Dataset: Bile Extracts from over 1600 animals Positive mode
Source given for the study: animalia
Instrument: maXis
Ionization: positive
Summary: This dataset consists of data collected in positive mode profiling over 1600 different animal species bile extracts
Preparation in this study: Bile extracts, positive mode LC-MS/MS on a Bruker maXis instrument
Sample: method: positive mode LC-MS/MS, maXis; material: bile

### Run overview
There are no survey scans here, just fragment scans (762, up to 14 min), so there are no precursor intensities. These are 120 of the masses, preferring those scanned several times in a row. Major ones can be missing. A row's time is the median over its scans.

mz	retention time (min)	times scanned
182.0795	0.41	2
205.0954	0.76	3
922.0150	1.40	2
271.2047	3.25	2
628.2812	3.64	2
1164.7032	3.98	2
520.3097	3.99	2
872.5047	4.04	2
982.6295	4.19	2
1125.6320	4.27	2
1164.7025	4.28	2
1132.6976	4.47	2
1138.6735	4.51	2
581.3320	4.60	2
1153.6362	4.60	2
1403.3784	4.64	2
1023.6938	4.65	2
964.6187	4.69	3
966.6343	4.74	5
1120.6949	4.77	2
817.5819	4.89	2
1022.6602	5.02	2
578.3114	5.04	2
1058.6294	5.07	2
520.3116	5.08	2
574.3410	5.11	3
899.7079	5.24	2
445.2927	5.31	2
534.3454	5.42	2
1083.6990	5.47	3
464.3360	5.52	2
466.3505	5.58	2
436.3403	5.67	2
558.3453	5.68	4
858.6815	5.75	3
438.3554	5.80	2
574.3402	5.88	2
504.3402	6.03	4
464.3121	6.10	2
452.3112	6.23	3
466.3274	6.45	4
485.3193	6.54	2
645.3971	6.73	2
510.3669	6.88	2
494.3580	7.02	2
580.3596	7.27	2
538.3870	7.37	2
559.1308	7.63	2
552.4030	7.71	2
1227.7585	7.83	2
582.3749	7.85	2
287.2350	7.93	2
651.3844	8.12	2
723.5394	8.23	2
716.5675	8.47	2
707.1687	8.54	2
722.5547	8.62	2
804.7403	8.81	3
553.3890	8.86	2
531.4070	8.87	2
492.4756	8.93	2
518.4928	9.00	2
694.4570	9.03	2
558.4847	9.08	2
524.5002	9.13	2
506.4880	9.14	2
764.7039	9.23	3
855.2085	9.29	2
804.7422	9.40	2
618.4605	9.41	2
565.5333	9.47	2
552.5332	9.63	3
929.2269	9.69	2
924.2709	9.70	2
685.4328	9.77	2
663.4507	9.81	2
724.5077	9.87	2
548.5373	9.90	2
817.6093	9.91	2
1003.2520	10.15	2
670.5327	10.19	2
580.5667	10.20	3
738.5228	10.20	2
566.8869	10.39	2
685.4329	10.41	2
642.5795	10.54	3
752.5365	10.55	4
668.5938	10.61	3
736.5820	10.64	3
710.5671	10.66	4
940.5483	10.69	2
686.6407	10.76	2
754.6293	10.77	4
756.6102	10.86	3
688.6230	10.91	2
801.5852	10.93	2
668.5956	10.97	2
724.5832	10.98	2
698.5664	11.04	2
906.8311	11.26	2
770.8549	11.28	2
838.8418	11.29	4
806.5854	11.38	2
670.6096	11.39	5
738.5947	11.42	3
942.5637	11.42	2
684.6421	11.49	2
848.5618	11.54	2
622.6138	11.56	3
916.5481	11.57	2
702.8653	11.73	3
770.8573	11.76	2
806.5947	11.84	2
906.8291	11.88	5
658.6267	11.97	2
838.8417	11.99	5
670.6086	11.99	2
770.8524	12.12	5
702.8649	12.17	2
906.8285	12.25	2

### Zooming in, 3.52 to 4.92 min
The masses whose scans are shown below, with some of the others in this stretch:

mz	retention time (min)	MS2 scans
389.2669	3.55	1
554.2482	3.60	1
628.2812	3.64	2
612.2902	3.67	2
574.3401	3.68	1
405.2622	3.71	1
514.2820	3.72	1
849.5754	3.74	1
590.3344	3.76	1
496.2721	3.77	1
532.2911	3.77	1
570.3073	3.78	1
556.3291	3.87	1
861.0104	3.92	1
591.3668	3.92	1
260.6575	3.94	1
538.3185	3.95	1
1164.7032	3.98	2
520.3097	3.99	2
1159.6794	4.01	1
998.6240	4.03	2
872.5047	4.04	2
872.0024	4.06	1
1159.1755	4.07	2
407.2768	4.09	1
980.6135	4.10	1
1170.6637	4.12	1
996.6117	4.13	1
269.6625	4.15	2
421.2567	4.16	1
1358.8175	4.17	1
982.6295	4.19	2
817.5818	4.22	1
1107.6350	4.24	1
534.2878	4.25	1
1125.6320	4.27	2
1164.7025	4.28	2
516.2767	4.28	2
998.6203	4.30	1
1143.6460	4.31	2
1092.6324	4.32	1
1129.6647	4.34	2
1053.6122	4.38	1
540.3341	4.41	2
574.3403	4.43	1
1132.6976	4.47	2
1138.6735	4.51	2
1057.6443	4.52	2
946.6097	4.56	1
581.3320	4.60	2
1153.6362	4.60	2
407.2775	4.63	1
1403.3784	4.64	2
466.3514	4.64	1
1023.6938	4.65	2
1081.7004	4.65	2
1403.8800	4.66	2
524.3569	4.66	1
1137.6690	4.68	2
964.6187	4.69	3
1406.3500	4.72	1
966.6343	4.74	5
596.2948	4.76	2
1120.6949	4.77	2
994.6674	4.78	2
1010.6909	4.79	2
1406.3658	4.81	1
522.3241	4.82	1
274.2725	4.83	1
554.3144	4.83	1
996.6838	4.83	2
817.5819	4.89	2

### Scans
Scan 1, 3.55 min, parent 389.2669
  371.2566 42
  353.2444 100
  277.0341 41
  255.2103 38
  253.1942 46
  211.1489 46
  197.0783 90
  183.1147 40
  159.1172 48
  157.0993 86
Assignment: The ion is C24H37O4+. Likely class: Steroids and steroid derivatives.

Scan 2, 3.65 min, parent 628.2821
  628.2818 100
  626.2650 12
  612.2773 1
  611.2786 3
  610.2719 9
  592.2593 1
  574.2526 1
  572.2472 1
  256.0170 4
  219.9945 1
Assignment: Precursor loses H2O to 610.2719, 2 H2O to 592.2593. Formula candidates: C33H40F2N3O7+ 0.80; C32H42N3O10+ 0.16. Top candidate: [M+H]+ of C33H39F2N3O7.

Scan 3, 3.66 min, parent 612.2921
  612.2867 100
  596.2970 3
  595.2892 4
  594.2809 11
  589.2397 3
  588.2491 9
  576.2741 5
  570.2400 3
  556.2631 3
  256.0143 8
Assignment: Precursor loses H2O to 594.2809, 2 H2O to 576.2741, C3H6 to 570.2400. Likely CC(CCC(O)C(C)C(=O)NCCS(=O)(=O)O)C1CCC2C3C(O)CC4CC(O)CCC4(C)C3CC(O)C12C or a close isomer (C29H51NO8S, [M+K]+). Likely class: Steroids and steroid derivatives. This ion alone may not settle the call.

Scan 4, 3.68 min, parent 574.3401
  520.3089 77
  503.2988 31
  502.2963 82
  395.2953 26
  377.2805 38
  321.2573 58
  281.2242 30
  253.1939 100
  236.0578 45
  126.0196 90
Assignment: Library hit: CC(CCC(O)C(C)C(=O)NCCS(=O)(=O)O)C1CCC2C3C(O)CC4CC(O)CCC4(C)C3CC(O)C12C; C29H51NO8S; [M+H]+. No standard was run, so an isomer is possible.

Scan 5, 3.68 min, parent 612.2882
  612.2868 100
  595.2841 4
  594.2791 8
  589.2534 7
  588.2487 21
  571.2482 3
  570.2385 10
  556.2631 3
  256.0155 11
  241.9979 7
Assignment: Precursor loses H2O to 594.2791, C3H6 to 570.2385.

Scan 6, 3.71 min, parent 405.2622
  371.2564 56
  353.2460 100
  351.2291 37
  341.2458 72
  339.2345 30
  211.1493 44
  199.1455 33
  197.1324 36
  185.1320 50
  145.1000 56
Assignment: Level 3: related to the [M+H-2H2O]+ ion of 1beta-Hydroxycholic acid, CC(CCC(=O)O)C1CCC2C3C(O)CC4CC(O)CC(O)C4(C)C3CC(O)C12C, with +O (+15.9949 Da). That gives C24H37O5+. Treat the relationship as a lead only.

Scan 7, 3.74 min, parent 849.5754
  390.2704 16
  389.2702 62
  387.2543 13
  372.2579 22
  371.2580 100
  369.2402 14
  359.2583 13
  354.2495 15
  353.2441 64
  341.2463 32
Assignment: Best ion formula, uncertain: C48H81O12+.

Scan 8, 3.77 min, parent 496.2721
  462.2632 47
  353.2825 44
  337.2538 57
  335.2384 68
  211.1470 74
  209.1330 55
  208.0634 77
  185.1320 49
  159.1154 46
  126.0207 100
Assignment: The ion is C26H42NO6S+. Likely class: Steroids and steroid derivatives.
Chance of each structure:
- 0.08 CC(CCC(=O)NCCS(=O)(=O)O)C1CC=C2C3=CCC4CC(O)CCC4(C)C3CC(O)C21C as [M+H]+ (in silico)
- 0.06 CC(CCC(=O)NCCS(=O)(=O)O)C1CCC2C3C(O)CC4CC(=O)CCC4(C)C3CC(O)C12C as [M+H-H2O]+
- 0.86 none of these

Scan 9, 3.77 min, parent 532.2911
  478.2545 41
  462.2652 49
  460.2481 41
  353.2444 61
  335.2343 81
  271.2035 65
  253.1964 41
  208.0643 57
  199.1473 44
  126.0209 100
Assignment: Likely formula C26H45NO8S ([M+H]+, ion C26H46NO8S+). Likely class: Steroids and steroid derivatives.

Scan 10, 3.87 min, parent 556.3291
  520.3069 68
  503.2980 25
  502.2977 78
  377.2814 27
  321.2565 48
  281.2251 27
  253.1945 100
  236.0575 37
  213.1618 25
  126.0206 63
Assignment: The ion is C29H50NO7S+. Likely class: Steroids and steroid derivatives.

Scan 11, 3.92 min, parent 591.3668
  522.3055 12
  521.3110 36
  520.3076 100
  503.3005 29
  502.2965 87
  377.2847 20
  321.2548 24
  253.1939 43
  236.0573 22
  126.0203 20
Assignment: Tentatively CC(CCC(O)C(C)C(=O)NCCS(=O)(=O)O)C1CCC2C3C(O)CC4CC(O)CCC4(C)C3CC(O)C12C (C29H51NO8S, [M+NH4]+). Likely class: Steroids and steroid derivatives.
Chance of each structure for C29H51NO8S [M+NH4]+:
- 0.58 CC(CCC(O)C(C)C(=O)NCCS(=O)(=O)O)C1CCC2C3C(O)CC4CC(O)CCC4(C)C3CC(O)C12C
- 0.42 none of these

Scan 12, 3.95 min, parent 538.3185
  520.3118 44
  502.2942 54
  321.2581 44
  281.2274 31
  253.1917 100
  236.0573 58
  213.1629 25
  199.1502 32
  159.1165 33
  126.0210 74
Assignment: Elutes with scan 11, and together they fit one molecule, C29H51NO8S, as [M+NH4]+ there and [M+H-2H2O]+ here. That would make the ion C29H48NO6S+.

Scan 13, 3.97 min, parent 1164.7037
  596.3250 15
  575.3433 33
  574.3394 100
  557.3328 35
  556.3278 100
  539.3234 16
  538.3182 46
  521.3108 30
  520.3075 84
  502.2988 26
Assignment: Comes out with scan 11, and together they fit one molecule, C29H51NO8S, as [M+NH4]+ there and [2M+NH4]+ here. That would make the ion C58H106N3O16S2+.

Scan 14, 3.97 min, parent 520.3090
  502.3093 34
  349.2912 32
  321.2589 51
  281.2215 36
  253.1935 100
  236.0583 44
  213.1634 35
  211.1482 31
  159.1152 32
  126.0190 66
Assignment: Level 3: related to the [M+H-2H2O]+ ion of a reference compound, CC(CCC(O)C(C)C(=O)NCCS(=O)(=O)O)C1CCC2C3C(O)CC4CC(O)CCC4(C)C3CC(O)C12C, with -H2O (-18.0106 Da). That gives C29H46NO5S+. The scaffold is a hypothesis.

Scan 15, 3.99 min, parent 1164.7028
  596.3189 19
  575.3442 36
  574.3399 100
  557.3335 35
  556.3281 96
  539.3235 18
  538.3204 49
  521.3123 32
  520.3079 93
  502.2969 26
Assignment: Comes out with scan 11, and together they fit one molecule, C29H51NO8S, as [M+NH4]+ there and [2M+NH4]+ here. So this ion is probably C58H106N3O16S2+.

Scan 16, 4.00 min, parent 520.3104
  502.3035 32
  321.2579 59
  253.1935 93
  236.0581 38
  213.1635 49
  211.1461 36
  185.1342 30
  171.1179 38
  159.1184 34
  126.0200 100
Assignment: Best ion formula, uncertain: C29H46NO5S+. This ion alone may not settle the call.

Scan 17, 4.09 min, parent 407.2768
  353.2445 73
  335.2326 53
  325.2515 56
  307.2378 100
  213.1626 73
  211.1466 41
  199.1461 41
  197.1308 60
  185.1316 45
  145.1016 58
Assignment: Level 3: C24H38O5 | [M+H]+ | 3-alpha-7-beta-12-keto or isomer | CC(CCC(=O)O)C1CCC2C3C(O)CC4CC(O)CCC4(C)C3CC(=O)C12C. Compound class: Lipids and lipid-like molecules > Steroids and steroid derivatives.

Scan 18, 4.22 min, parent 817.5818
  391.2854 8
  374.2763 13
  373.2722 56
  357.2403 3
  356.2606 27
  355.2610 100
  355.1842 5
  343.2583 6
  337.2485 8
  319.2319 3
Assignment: The ion is C48H81O10+. Likely class: Steroids and steroid derivatives.

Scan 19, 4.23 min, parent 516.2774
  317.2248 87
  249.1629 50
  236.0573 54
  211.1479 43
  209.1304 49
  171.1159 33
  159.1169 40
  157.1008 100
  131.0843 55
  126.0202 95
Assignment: Small ions: 157.1008 C12H13+. Formula candidates: C29H42NO5S+ 0.20.

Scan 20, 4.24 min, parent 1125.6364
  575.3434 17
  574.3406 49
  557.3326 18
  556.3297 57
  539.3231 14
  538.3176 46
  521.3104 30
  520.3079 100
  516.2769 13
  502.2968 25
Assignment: Best ion formula, uncertain: C52H100N2NaO18P2+. This ion alone may not settle the call. Much of the strong signal is not assigned to this ion.

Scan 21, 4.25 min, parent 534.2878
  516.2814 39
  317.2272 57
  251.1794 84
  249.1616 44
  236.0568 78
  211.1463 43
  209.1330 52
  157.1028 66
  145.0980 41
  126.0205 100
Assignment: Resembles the [M+H-2H2O]+ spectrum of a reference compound (CC(CCC(O)C(C)C(=O)NCCS(=O)(=O)O)C1CCC2C3C(O)CC4CC(O)CCC4(C)C3CC(O)C12C, m/z 538.3197); the precursor differs by -H4. That gives C29H44NO6S+. The formula is firmer than the structure.

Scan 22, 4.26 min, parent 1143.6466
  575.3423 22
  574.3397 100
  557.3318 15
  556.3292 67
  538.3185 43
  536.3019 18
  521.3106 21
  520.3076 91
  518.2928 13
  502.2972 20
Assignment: Best ion formula, uncertain: C58H99N2O16S2+. This ion alone may not settle the call. Much of the strong signal is not assigned to this ion.

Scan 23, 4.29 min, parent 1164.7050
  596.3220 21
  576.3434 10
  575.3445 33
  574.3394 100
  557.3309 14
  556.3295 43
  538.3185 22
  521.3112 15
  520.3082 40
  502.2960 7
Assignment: Best ion formula, uncertain: C58H106N3O16S2+. This ion alone may not settle the call. Much of the strong signal is not assigned to this ion.

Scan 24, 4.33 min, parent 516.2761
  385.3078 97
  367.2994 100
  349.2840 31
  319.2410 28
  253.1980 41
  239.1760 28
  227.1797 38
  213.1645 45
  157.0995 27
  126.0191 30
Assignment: Formula candidates: C29H42NO5S+ 0.18.

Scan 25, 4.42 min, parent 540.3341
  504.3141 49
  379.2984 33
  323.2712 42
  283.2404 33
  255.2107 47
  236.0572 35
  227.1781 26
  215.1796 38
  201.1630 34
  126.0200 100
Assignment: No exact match. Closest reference: a known compound, CC(CCC(O)C(C)C(=O)NCCS(=O)(=O)O)C1CCC2C3C(O)CC4CC(O)CCC4(C)C3CC(O)C12C ([M+H-2H2O]+ 538.3197), shifted by +2.0157 (+H2). That gives C29H50NO6S+. Most simply two more hydrogens (a reduced form), position undetermined. The link is tentative.

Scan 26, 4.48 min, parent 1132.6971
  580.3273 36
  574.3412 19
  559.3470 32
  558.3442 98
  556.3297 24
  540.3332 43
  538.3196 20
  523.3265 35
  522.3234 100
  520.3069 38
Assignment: The ion is C58H106N3O14S2+. This ion alone may not settle the call. Much of the strong signal is not assigned to this ion.

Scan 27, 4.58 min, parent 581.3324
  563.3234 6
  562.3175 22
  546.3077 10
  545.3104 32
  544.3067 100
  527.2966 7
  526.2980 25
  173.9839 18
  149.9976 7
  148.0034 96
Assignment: Best ion formula, uncertain: C29H51NNaO7S+. What was isolated is the M+1 isotope of that ion.

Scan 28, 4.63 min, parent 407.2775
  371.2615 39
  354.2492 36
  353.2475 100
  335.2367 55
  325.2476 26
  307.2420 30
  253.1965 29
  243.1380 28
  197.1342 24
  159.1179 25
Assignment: The ion is C24H39O5+. Likely class: Steroids and steroid derivatives.

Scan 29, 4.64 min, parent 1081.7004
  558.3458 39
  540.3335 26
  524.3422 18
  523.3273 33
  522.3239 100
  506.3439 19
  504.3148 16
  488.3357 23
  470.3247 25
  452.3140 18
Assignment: Best ion formula, uncertain: C52H105O22+. This ion alone may not settle the call. Much of the strong signal is not assigned to this ion.

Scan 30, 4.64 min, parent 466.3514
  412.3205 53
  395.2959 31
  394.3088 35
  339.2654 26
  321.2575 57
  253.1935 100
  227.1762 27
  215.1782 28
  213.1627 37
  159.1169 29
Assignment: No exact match. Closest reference: Varanic acid, CC(CCC(O)C(C)C(=O)O)C1CCC2C3C(O)CC4CC(O)CCC4(C)C3CC(O)C12C ([M+H]+ 467.3367), shifted by -0.9840 (+HN -O). That gives C27H47NO5 ([M+H]+). Suggests O replaced by NH (such as acid to amide). The formula is firmer than the structure.

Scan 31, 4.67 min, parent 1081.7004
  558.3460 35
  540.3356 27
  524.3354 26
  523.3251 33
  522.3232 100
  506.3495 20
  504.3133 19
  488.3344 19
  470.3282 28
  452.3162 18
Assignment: Best ion formula, uncertain: C52H105O22+. This ion alone may not settle the call. Much of the strong signal is not assigned to this ion.

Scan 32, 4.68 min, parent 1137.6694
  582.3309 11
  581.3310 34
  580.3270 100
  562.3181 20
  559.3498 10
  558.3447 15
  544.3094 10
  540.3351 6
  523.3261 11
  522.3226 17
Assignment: Best ion formula, uncertain: C58H102N2NaO14S2+. Much of the strong signal is not assigned to this ion.

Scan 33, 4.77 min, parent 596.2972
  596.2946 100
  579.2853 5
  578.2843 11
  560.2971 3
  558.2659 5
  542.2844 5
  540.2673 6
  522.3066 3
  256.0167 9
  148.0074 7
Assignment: Precursor loses H2O to 578.2843.

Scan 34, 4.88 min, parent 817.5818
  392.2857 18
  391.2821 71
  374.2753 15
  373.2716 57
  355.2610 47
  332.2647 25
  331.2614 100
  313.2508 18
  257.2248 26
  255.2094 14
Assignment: Best ion formula, uncertain: C48H81O10+. Likely class: Steroids and steroid derivatives.

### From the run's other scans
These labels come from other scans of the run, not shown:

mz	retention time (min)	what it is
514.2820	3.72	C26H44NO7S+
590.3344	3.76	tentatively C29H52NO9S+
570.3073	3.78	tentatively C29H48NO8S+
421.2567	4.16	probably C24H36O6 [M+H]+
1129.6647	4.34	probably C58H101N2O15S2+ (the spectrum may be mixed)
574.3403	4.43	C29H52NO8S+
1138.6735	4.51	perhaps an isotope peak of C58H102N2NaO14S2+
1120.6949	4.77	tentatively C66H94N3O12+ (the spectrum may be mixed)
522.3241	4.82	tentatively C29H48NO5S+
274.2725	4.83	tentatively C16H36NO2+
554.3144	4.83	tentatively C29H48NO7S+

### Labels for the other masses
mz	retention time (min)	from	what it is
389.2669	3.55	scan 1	C24H37O4+
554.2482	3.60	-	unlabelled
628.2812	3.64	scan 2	unlabelled
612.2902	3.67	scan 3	likely CC(CCC(O)C(C)C(=O)NCCS(=O)(=O)O)C1CCC2C3C(O)CC4CC(O)CCC4(C)C3CC(O)C12C or an isomer, C29H51NO8S [M+K]+
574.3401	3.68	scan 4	putatively CC(CCC(O)C(C)C(=O)NCCS(=O)(=O)O)C1CCC2C3C(O)CC4CC(O)CCC4(C)C3CC(O)C12C, C29H51NO8S [M+H]+
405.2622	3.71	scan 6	C24H37O5+
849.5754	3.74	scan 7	tentatively C48H81O12+
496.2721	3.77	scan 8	C26H42NO6S+
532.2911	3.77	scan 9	probably C26H45NO8S [M+H]+
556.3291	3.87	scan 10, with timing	probably [M+H-H2O]+ of the molecule that gives 591.3668 (C29H51NO8S)
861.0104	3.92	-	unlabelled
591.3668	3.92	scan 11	tentatively CC(CCC(O)C(C)C(=O)NCCS(=O)(=O)O)C1CCC2C3C(O)CC4CC(O)CCC4(C)C3CC(O)C12C, C29H51NO8S [M+NH4]+
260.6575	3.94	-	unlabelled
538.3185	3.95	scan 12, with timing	probably [M+H-2H2O]+ of the molecule that gives 591.3668 (C29H51NO8S)
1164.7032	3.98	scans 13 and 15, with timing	probably [2M+NH4]+ of the molecule that gives 591.3668 (C29H51NO8S)
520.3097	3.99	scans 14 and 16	C29H46NO5S+
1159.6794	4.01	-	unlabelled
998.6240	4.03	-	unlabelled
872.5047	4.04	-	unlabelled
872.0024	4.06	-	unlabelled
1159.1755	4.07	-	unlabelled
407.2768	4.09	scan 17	tentatively 3-alpha-7-beta-12-keto or an isomer, C24H38O5 [M+H]+
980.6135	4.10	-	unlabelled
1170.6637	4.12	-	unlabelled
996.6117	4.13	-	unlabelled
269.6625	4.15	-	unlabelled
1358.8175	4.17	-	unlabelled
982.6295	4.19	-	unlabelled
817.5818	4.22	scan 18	C48H81O10+
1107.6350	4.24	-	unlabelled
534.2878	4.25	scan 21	C29H44NO6S+
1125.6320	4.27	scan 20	tentatively C52H100N2NaO18P2+ (the spectrum may be mixed)
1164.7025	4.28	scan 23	tentatively C58H106N3O16S2+ (the spectrum may be mixed)
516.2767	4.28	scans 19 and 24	unlabelled
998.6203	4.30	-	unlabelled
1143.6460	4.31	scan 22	tentatively C58H99N2O16S2+ (the spectrum may be mixed)
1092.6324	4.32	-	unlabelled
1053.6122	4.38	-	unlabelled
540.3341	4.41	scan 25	C29H50NO6S+
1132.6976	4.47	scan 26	probably C58H106N3O14S2+ (the spectrum may be mixed)
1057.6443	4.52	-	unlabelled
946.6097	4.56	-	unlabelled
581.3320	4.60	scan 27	perhaps an isotope peak of C29H51NNaO7S+
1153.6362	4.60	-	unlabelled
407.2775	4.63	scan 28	C24H39O5+
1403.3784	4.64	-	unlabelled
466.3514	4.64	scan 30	probably C27H47NO5 [M+H]+
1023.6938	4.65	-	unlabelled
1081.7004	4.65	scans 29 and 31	tentatively C52H105O22+ (the spectrum may be mixed)
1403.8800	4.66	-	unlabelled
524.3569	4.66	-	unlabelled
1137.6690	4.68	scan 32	tentatively C58H102N2NaO14S2+ (the spectrum may be mixed)
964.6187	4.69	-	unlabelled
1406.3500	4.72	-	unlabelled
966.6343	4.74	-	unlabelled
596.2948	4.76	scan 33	unlabelled
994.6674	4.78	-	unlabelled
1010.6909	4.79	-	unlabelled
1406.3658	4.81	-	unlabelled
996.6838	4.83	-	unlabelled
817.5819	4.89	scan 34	tentatively C48H81O10+

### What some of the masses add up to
- At 3.92 min, 4 masses probably come from one molecule, tentatively CC(CCC(O)C(C)C(=O)NCCS(=O)(=O)O)C1CCC2C3C(O)CC4CC(O)CCC4(C)C3CC(O)C12C (C29H51NO8S): 591.3668 [M+NH4]+, 556.3291 [M+H-H2O]+, 538.3185 [M+H-2H2O]+ and 1164.7032 [2M+NH4]+.